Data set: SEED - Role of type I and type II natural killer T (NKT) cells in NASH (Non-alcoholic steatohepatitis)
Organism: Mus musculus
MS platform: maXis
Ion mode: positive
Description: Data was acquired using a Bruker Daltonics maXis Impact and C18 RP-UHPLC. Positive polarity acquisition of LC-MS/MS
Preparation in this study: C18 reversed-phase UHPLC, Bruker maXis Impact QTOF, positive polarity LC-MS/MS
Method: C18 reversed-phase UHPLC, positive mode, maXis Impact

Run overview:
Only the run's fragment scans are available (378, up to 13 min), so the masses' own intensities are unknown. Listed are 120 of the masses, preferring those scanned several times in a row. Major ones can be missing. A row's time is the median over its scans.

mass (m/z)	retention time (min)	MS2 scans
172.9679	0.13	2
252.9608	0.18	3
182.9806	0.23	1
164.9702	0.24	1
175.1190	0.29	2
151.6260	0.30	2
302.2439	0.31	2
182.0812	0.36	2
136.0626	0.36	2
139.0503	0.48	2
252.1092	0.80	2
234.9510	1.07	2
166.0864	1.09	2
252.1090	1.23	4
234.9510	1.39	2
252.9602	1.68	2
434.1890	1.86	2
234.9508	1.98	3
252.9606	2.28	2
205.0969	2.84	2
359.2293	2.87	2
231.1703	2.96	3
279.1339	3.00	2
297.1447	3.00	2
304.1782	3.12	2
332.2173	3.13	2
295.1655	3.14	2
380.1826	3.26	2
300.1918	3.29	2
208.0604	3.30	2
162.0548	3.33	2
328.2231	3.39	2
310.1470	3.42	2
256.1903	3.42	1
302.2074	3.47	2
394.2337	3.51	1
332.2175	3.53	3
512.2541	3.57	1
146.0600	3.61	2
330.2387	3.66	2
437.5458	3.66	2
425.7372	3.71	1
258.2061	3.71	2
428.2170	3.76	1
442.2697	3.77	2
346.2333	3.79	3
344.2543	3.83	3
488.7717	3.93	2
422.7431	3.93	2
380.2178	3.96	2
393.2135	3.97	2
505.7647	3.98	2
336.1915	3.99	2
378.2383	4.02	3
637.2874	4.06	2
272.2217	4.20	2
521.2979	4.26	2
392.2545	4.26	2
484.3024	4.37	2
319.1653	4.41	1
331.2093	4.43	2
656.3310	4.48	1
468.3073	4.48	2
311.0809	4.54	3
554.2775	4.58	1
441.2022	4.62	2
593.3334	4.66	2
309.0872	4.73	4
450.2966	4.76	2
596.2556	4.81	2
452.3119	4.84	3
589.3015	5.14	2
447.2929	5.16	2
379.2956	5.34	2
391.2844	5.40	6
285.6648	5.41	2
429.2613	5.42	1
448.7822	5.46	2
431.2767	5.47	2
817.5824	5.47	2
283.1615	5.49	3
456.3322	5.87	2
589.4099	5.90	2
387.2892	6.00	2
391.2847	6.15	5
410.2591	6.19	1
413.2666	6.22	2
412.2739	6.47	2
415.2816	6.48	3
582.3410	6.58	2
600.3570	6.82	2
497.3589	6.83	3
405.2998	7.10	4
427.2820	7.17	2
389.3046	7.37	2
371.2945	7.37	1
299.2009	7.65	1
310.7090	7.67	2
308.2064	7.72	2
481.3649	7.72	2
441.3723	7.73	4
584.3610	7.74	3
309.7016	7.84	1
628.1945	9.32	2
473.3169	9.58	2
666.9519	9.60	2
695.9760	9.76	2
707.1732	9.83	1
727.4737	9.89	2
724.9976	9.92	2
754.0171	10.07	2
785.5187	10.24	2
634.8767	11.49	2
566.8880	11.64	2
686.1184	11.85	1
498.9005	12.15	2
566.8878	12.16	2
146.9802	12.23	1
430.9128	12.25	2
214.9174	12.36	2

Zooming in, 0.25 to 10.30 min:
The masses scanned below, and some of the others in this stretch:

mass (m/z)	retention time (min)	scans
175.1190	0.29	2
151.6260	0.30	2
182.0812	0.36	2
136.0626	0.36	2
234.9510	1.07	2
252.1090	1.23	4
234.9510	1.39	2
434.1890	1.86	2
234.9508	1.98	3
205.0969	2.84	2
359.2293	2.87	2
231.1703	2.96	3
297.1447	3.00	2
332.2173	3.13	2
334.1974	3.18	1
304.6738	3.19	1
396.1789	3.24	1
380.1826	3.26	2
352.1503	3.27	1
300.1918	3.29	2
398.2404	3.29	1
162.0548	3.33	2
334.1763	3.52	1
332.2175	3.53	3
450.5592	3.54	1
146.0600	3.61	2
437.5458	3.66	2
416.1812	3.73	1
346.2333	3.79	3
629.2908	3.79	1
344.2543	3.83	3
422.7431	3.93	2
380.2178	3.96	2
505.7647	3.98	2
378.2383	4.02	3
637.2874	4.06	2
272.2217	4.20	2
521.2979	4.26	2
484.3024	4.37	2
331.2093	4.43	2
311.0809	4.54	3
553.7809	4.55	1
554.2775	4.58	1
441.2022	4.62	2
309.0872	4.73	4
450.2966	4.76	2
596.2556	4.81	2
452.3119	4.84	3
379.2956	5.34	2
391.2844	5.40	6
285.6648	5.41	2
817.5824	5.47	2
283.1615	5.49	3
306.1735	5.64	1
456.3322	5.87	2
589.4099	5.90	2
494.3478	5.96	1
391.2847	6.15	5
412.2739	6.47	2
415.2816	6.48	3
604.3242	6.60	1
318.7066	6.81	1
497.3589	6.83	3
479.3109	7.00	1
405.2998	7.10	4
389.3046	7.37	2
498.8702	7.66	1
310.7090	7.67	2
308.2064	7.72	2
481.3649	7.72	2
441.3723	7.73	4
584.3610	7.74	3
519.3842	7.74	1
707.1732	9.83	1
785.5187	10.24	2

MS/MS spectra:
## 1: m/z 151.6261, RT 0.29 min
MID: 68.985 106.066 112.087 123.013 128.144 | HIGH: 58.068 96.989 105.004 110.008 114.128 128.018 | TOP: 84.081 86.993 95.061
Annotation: No formula scored well. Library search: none.

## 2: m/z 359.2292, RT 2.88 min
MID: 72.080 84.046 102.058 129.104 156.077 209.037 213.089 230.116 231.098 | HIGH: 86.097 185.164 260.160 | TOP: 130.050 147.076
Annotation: [M+H]+ of C16H30N4O5; a weak lead is Val-Ile-Gln, CCC(C)C(NC(=O)C(N)C(C)C)C(=O)NC(CCC(N)=O)C(=O)O or something close to it.
Peaks: 72.080 C4H10N+; 86.097 C5H12N+; 130.050 C5H8NO3+; 147.076 C5H11N2O3+; 156.077 C6H10N3O2+; 185.164 C10H21N2O+; 231.098 C9H15N2O5+; 260.160 C11H22N3O4+ (C5H9NO lost)

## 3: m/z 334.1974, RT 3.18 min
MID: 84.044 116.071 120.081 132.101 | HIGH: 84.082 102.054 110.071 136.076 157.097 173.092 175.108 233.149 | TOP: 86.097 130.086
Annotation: Low-mass fragments fit 173.092 C7H13N2O3+, 136.076 C8H10NO+, 130.086 C6H12NO2+, 120.081 C8H10N+, 116.071 C5H10NO2+, 110.071 C5H8N3+, 102.054 C4H8NO2+, 86.097 C5H12N+, 84.044 C4H6NO+. Candidate ion formulas, none certain: C14H28N3O6+ 0.41. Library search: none.

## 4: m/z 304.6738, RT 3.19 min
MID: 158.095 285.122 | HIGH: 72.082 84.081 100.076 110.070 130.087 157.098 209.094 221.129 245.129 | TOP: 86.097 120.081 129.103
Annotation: Low-mass fragments fit 100.076 C5H10NO+, 84.081 C5H10N+. No formula scored well. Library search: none.

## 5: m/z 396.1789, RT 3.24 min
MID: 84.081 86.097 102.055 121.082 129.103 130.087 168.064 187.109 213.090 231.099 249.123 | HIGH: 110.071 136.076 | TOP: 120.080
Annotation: Ion formula probably C18H26N3O7+.
Peaks: 84.081 C5H10N+; 86.097 C5H12N+; 102.055 C4H8NO2+; 110.071 C5H8N3+; 120.080 C8H10N+; 129.103 C6H13N2O+; 130.087 C6H12NO2+; 136.076 C8H10NO+; 213.090 C14H13O2+; 249.123 C13H17N2O3+

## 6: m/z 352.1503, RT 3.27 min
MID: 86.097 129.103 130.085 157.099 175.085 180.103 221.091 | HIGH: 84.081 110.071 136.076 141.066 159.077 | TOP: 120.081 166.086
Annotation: Low-mass fragments fit 141.066 C6H9N2O2+, 136.076 C8H10NO+, 129.103 C6H13N2O+, 120.081 C8H10N+, 110.071 C5H8N3+, 86.097 C5H12N+, 84.081 C5H10N+. No formula scored well. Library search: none.

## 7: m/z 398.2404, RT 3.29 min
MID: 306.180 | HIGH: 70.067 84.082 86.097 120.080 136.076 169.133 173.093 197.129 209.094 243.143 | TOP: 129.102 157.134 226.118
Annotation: Low-mass fragments fit 169.133 C9H17N2O+, 157.134 C8H17N2O+, 136.076 C8H10NO+, 129.102 C6H13N2O+, 120.080 C8H10N+, 86.097 C5H12N+. No formula scored well. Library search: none.

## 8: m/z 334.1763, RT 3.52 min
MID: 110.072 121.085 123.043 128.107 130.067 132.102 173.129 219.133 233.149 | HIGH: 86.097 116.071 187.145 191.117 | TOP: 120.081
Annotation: Ion formula probably C17H24N3O4+. Another ion of the same compound would help confirm this.
Peaks: 86.097 C5H12N+; 110.072 C5H8N3+; 116.071 C5H10NO2+; 120.081 C8H10N+; 123.043 C7H7O2+; 128.107 C7H14NO+; 132.102 C6H14NO2+; 173.129 C8H17N2O2+; 187.145 C9H19N2O2+; 191.117 C11H15N2O+

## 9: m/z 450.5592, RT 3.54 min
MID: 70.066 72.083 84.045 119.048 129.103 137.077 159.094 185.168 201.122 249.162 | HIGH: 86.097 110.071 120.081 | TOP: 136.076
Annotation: Low-mass fragments fit 136.076 C8H10NO+, 129.103 C6H13N2O+, 120.081 C8H10N+, 110.071 C5H8N3+, 86.097 C5H12N+, 84.045 C4H6NO+. No formula scored well. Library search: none.

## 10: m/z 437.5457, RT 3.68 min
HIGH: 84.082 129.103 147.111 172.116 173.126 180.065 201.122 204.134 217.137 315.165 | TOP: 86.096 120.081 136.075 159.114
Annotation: Low-mass fragments fit 120.081 C8H10N+, 86.096 C5H12N+. No formula scored well. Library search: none.

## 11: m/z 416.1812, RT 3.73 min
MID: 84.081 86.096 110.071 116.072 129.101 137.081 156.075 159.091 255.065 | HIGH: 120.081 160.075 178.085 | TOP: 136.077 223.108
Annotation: [M+Na]+ of C19H27N3O6; a weak lead is Glu-Val-Phe, CC(C)C(NC(=O)C(N)CCC(=O)O)C(=O)NC(Cc1ccccc1)C(=O)O or something close to it. Another ion of the same compound would help confirm this.
Peaks: 84.081 C5H10N+; 86.096 C5H12N+; 110.071 C5H8N3+; 120.081 C8H10N+; 136.077 C8H10NO+; 156.075 C4H11N3NaO2+; 159.091 C10H11N2+; 160.075 C10H10NO+; 223.108 C11H15N2O3+

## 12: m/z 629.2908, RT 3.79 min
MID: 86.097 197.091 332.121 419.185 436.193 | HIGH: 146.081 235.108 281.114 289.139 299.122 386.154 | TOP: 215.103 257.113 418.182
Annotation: Low-mass fragments fit 146.081 C6H12NO3+, 86.097 C5H12N+. Candidate ion formulas, none certain: C29H45N2O13+ 0.13. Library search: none.

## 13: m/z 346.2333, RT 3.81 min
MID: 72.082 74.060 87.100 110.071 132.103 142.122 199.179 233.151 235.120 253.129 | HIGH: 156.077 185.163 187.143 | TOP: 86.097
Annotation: Ion C16H32N3O5+, likely [M+H]+ of C16H31N3O5; structure open. A better scan would help confirm this.
Possible structures for C16H31N3O5 [M+H]+ (probability): Thr-Ile-Leu, CCC(C)C(NC(=O)C(N)C(C)O)C(=O)NC(CC(C)C)C(=O)O (0.09); Thr-Ile-Ile, CCC(C)C(NC(=O)C(NC(=O)C(N)C(C)O)C(C)CC)C(=O)O (0.07); Thr-Leu-Ile, CCC(C)C(NC(=O)C(CC(C)C)NC(=O)C(N)C(C)O)C(=O)O (0.05); Thr-Leu-Leu, CC(C)CC(NC(=O)C(CC(C)C)NC(=O)C(N)C(C)O)C(=O)O (0.04); not listed (0.75)
Peaks: 74.060 C3H8NO+; 86.097 C5H12N+; 110.071 C5H8N3+; 156.077 C6H10N3O2+; 233.151 C13H19N3O+•

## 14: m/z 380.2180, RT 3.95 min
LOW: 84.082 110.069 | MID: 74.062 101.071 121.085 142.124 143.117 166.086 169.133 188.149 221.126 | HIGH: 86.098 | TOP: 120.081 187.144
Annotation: [M+H]+ of C19H29N3O5; a weak lead is Thr-Ile-Phe, CCC(C)C(NC(=O)C(N)C(C)O)C(=O)NC(Cc1ccccc1)C(=O)O or something close to it.
Possible structures for C19H29N3O5 [M+H]+ (probability): Thr-Ile-Phe, CCC(C)C(NC(=O)C(N)C(C)O)C(=O)NC(Cc1ccccc1)C(=O)O (0.44); Thr-Leu-Phe, CC(C)CC(NC(=O)C(N)C(C)O)C(=O)NC(Cc1ccccc1)C(=O)O (0.07); not listed (0.49)
Peaks: 84.082 C5H10N+; 101.071 C4H9N2O+; 120.081 C8H10N+; 143.117 C7H15N2O+; 166.086 C9H12NO2+; 169.133 C9H17N2O+; 187.144 C9H19N2O2+

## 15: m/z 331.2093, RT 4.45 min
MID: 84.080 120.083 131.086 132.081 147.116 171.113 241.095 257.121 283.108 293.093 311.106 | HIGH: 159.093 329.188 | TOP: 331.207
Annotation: Low-mass fragments fit 171.113 C8H15N2O2+, 132.081 C9H10N+, 131.086 C10H11+, 84.080 C5H10N+. No formula scored well. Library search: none.

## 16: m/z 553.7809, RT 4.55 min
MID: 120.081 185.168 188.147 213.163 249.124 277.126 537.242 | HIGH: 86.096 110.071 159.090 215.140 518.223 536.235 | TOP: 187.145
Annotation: Low-mass fragments fit 120.081 C8H10N+, 110.071 C5H8N3+, 86.096 C5H12N+. No formula scored well. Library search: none.

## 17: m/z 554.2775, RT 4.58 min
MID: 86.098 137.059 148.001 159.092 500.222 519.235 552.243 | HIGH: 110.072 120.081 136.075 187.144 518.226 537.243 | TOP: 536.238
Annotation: Low-mass fragments fit 159.092 C10H11N2+, 120.081 C8H10N+. No formula scored well. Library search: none.

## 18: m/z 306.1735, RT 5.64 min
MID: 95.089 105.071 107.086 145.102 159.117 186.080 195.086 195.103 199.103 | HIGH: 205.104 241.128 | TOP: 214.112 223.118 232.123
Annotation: Low-mass fragments fit 159.117 C12H15+, 107.086 C8H11+. No formula scored well. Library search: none.

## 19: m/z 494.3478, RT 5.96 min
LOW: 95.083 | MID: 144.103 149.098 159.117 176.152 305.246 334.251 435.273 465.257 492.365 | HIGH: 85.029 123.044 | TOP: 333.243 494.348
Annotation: Ion formula probably C28H48NO6+. A better scan would help confirm this.
Peaks: 85.029 C4H5O2+; 123.044 C7H7O2+; 144.103 C7H14NO2+; 159.117 C12H15+; 333.243 C21H33O3+; 334.251 C21H34O3+•; 435.273 C25H39O6+ (C3H9N lost); 494.348 precursor

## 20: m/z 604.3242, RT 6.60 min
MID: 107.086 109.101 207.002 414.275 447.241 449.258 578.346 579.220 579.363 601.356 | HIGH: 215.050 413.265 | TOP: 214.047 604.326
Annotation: Ion formula probably C34H47NNaO7+.
Possible structures for C34H47NO7 [M+Na]+ (probability): CC(CCC(=O)O)C1CCC2C3C(O)CC4CC(OC(=O)CC5C(=O)Nc6ccccc65)CCC4(C)C3CC(O)C12C (in silico) (0.23); not listed (0.77)
Peaks: 107.086 C8H11+; 109.101 C8H13+; 214.047 C10H9NNaO3+; 413.265 C24H38NaO4+; 414.275 C27H37NNaO+; 604.326 precursor

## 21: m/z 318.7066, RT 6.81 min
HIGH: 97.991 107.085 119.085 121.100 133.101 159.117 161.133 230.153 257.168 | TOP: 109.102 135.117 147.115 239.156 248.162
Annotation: Low-mass fragments fit 109.102 C8H13+. No formula scored well. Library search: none.

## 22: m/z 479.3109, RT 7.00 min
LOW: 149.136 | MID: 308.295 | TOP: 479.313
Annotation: Ion formula probably C29H44NaO4+. Another ion of the same compound would help confirm this.

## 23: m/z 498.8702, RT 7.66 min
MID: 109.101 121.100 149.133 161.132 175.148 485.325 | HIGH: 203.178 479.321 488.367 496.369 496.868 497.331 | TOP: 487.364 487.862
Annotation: Low-mass fragments fit 149.133 C11H17+, 109.101 C8H13+. No formula scored well. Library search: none.

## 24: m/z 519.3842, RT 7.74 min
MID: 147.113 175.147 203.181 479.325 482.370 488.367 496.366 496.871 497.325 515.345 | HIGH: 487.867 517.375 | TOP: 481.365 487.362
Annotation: Low-mass fragments fit 147.113 C6H15N2O2+. No formula scored well. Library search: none.

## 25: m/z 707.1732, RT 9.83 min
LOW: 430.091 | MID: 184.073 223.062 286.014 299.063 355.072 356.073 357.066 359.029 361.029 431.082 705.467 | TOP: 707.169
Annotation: Likely siloxane background ion.

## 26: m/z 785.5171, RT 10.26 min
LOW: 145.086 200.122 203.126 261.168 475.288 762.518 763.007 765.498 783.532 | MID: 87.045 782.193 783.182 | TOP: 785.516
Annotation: Low-mass fragments fit 145.086 C7H13O3+, 87.045 C4H7O2+. No formula scored well. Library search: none.

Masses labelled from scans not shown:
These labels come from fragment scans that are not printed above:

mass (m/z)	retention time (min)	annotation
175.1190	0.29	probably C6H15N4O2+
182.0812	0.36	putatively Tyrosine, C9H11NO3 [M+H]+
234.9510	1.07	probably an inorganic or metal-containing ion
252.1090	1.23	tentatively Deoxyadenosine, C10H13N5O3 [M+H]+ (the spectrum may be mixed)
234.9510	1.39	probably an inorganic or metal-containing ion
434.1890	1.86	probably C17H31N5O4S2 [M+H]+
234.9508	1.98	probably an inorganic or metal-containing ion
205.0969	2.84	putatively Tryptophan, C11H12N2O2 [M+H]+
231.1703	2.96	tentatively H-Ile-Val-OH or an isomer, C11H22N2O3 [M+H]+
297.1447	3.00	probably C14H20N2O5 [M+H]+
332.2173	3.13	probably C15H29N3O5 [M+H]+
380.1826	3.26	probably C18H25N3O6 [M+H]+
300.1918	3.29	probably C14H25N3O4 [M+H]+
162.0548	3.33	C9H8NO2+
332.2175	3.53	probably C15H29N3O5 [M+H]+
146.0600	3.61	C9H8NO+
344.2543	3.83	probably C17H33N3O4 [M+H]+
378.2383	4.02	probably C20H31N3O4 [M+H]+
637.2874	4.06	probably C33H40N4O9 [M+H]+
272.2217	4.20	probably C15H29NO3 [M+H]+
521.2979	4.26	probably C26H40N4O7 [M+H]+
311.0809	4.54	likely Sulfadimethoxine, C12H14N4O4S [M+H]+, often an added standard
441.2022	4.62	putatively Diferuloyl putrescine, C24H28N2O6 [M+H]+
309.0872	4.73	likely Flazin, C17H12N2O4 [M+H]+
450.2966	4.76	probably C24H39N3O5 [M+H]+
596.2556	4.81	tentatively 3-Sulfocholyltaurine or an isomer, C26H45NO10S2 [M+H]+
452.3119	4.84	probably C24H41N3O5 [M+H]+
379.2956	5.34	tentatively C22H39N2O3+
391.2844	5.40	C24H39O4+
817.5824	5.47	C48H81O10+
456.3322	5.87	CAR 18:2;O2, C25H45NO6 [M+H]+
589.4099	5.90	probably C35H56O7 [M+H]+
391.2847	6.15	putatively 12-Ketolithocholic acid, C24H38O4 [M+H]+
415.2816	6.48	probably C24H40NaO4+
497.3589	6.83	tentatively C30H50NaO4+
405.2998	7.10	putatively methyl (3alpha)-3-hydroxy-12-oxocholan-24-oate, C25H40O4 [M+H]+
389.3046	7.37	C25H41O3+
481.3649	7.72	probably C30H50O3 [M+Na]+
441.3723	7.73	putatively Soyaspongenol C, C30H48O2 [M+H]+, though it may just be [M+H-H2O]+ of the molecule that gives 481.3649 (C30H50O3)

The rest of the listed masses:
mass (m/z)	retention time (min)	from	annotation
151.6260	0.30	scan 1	unknown
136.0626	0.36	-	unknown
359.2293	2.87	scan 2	tentatively Val-Ile-Gln or an isomer, C16H30N4O5 [M+H]+
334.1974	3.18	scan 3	unknown
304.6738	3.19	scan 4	unknown
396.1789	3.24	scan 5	tentatively C18H26N3O7+
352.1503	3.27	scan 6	unknown
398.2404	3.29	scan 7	unknown
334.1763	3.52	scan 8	tentatively C17H24N3O4+
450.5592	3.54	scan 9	unknown
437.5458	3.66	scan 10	unknown
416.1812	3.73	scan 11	tentatively Glu-Val-Phe or an isomer, C19H27N3O6 [M+Na]+
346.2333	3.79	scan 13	probably C16H31N3O5 [M+H]+
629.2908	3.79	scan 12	unknown
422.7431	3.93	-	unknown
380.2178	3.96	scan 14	tentatively Thr-Ile-Phe or an isomer, C19H29N3O5 [M+H]+
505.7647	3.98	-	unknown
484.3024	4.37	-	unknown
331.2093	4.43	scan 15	unknown
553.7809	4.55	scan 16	unknown
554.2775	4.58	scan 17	unknown
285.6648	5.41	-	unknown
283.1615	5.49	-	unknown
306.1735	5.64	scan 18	unknown
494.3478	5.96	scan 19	tentatively C28H48NO6+
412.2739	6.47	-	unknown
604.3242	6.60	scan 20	tentatively C34H47NNaO7+
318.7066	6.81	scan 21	unknown
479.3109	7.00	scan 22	tentatively C29H44NaO4+
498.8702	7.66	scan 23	unknown
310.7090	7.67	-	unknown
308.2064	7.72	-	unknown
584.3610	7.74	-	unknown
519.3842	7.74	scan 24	unknown
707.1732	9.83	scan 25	probably a siloxane background ion
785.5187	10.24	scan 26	unknown